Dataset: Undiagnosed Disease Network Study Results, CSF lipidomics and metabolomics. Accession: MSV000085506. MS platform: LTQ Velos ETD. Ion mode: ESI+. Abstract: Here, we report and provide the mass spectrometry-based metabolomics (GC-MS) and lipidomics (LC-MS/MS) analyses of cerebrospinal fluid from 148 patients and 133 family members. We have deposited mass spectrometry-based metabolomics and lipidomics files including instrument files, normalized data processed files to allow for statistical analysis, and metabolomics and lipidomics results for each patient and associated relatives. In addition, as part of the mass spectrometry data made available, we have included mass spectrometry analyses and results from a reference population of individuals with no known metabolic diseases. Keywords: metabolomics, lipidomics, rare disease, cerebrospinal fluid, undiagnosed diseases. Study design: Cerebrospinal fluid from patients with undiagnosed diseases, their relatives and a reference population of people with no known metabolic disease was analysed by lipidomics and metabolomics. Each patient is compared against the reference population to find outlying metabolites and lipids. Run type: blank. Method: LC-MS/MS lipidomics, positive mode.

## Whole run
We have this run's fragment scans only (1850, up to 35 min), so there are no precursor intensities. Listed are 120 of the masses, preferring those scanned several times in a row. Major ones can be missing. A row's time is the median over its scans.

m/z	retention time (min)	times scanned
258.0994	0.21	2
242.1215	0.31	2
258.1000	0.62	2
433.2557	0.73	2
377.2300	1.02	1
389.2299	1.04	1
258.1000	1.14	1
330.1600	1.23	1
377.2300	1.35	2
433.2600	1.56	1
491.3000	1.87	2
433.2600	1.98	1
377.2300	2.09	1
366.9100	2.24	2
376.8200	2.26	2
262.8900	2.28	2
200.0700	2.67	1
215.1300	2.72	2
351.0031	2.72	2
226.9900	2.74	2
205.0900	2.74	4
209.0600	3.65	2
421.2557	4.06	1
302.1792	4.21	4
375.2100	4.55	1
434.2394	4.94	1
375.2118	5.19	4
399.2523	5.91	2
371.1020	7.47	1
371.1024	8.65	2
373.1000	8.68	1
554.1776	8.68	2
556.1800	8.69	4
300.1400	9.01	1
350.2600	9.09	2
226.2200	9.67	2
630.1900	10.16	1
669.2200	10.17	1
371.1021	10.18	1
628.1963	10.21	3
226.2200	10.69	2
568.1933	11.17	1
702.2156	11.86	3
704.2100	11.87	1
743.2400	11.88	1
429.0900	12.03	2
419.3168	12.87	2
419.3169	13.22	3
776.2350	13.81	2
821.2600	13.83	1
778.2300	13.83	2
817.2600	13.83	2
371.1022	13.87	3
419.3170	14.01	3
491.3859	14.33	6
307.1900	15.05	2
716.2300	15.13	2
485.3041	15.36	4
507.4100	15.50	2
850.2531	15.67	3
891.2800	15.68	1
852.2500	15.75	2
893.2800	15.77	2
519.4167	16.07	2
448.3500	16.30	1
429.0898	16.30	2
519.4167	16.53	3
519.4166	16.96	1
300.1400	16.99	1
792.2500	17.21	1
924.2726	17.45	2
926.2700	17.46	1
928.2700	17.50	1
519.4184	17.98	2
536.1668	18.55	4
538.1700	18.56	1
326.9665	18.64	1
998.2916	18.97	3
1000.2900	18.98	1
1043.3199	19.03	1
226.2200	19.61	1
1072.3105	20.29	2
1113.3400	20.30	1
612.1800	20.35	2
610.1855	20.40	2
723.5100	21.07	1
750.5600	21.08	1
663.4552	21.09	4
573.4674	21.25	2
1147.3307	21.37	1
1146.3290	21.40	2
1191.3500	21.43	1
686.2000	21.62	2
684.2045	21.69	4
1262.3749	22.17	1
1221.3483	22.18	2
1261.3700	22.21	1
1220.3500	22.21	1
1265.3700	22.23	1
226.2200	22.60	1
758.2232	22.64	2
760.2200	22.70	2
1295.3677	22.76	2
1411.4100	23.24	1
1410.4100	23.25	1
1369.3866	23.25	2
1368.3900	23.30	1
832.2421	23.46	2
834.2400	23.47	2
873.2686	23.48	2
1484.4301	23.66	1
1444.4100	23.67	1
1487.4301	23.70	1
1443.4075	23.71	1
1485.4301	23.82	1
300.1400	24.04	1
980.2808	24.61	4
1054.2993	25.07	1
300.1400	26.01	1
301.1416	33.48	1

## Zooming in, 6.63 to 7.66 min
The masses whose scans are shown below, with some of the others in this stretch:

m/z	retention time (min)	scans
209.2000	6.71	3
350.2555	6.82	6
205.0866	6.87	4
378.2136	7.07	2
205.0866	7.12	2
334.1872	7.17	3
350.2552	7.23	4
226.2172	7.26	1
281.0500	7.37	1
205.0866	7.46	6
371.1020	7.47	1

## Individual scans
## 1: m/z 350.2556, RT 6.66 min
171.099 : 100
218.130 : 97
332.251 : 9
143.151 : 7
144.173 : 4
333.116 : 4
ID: Unassigned.

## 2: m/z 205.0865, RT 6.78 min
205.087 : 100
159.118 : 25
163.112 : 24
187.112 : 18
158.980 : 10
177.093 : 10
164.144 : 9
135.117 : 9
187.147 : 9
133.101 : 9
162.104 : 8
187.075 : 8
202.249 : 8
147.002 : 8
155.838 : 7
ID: Best ion formula, uncertain: C12H13O3+. This scan alone may not settle the call.

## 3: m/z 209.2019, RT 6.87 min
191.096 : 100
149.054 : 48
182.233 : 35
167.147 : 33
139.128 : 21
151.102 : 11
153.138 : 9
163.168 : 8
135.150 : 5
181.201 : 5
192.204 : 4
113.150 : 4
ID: Reads as siloxane background ion. This scan alone may not settle the call.

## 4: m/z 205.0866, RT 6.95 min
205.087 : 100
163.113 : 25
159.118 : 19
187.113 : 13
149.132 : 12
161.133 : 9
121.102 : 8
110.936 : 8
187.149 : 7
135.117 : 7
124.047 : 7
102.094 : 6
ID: Best ion formula, uncertain: C12H13O3+. This scan alone may not settle the call.

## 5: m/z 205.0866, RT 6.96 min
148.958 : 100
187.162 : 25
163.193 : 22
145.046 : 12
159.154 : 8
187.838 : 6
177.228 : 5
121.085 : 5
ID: Best ion formula, uncertain: C12H13O3+. This scan alone may not settle the call. Much of the strong signal is not assigned to this ion.

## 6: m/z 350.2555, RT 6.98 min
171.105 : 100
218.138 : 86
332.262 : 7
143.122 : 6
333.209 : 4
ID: Ranked ion formulas (unconfirmed): C17H36NO6+, score 0.33.

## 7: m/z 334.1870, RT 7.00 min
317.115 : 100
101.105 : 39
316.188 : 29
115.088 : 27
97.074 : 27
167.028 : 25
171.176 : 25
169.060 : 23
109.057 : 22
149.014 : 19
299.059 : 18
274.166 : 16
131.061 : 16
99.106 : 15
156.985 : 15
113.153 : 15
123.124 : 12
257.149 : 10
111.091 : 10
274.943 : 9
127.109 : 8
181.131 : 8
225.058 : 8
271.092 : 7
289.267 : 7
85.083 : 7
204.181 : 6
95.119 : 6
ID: Best ion formula, uncertain: C15H28NO7+. This scan alone may not settle the call. Much of the strong signal is not assigned to this ion.

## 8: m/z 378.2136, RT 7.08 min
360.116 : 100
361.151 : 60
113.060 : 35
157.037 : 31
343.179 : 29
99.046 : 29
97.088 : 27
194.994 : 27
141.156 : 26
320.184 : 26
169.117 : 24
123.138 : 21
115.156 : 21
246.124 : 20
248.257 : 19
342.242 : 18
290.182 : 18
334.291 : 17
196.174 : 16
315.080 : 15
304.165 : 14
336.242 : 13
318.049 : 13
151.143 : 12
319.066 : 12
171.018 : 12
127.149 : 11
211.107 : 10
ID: Precursor loses H2O + NH3 to 343.179. Low-mass fragments fit 127.149 C9H19+.

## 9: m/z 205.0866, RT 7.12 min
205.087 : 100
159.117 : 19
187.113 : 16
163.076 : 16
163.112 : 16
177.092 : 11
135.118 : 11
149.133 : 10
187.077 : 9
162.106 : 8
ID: Best ion formula, uncertain: C12H13O3+. This scan alone may not settle the call.

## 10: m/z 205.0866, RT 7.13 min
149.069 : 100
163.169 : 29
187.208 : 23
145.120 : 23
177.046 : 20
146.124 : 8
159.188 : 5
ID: Best ion formula, uncertain: C12H13O3+. This scan alone may not settle the call. Much of the strong signal is not assigned to this ion.

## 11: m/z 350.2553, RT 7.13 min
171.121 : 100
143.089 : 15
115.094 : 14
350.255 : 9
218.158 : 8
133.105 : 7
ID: Ranked ion formulas (unconfirmed): C18H40NOS2+, score 0.13.

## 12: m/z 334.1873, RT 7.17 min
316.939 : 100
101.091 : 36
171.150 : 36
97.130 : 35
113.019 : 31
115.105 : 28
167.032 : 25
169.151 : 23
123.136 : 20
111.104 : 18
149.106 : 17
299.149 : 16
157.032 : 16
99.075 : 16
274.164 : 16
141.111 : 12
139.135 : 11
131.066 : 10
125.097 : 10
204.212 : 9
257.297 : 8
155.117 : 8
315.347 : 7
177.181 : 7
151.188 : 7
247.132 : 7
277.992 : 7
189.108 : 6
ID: Best ion formula, uncertain: C15H28NO7+. This scan alone may not settle the call. Much of the strong signal is not assigned to this ion.

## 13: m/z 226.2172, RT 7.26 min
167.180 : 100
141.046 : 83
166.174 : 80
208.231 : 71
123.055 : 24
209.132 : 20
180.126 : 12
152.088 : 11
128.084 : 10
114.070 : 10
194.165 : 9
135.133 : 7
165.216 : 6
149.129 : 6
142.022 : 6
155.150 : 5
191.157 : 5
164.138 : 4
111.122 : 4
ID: Best ion formula, uncertain: C14H28NO+. Much of the strong signal is not assigned to this ion.

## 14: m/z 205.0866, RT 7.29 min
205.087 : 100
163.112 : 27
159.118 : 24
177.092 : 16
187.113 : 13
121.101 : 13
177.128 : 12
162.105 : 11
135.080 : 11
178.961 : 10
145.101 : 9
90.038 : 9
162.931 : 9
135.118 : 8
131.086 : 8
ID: Best ion formula, uncertain: C12H13O3+. This scan alone may not settle the call.

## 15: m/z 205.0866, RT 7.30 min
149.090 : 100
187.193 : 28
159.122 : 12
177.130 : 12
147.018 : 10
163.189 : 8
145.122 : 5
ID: Best ion formula, uncertain: C12H13O3+. This scan alone may not settle the call. Much of the strong signal is not assigned to this ion.

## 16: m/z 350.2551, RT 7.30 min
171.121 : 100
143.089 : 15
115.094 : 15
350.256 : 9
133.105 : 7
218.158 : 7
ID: Ranked ion formulas (unconfirmed): C18H40NOS2+, score 0.10.

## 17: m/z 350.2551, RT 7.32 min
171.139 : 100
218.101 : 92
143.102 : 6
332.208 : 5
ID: Ranked ion formulas (unconfirmed): C17H36NO6+, score 0.13.

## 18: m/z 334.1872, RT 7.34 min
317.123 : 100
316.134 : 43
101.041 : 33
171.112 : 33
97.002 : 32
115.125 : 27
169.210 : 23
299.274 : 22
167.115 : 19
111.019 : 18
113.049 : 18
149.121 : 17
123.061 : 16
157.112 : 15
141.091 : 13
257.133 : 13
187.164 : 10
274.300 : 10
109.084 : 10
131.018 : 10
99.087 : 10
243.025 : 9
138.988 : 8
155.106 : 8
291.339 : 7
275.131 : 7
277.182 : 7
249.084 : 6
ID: Best ion formula, uncertain: C15H28NO7+. This scan alone may not settle the call. Much of the strong signal is not assigned to this ion.

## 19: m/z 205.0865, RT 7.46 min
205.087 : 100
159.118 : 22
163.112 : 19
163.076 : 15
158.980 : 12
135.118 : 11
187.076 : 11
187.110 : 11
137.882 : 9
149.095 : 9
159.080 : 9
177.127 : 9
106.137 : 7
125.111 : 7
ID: Best ion formula, uncertain: C12H13O3+.

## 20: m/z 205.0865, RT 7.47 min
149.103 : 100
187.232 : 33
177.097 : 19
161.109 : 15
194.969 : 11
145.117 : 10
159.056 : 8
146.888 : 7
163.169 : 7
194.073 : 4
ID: Best ion formula, uncertain: C12H13O3+. This scan alone may not settle the call. Much of the strong signal is not assigned to this ion.

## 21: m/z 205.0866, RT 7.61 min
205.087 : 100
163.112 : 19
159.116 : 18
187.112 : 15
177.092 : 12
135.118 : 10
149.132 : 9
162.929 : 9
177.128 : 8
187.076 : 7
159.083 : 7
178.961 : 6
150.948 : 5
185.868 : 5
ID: Best ion formula, uncertain: C12H13O3+. This scan alone may not settle the call.

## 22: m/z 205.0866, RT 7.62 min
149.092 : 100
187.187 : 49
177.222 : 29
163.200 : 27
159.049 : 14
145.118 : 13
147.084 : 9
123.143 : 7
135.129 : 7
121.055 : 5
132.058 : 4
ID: Best ion formula, uncertain: C12H13O3+. This scan alone may not settle the call. Much of the strong signal is not assigned to this ion.

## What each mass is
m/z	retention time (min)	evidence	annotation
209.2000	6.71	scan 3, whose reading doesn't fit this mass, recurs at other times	unknown (perhaps background, or a peak's tail)
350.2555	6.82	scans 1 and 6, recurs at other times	unknown (perhaps background, or a peak's tail)
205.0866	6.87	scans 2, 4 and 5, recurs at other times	tentatively C12H13O3+ (perhaps background, or a peak's tail)
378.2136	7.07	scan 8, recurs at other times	unknown (perhaps background, or a peak's tail)
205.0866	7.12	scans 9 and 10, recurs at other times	tentatively C12H13O3+ (perhaps background, or a peak's tail)
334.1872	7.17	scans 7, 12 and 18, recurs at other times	tentatively C15H28NO7+ (the spectrum may be mixed) (perhaps background, or a peak's tail)
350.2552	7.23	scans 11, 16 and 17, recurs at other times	unknown (perhaps background, or a peak's tail)
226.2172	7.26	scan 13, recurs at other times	tentatively C14H28NO+ (the spectrum may be mixed) (perhaps background, or a peak's tail)
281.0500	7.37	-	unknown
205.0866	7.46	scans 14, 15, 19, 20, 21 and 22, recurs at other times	tentatively C12H13O3+ (perhaps background, or a peak's tail)
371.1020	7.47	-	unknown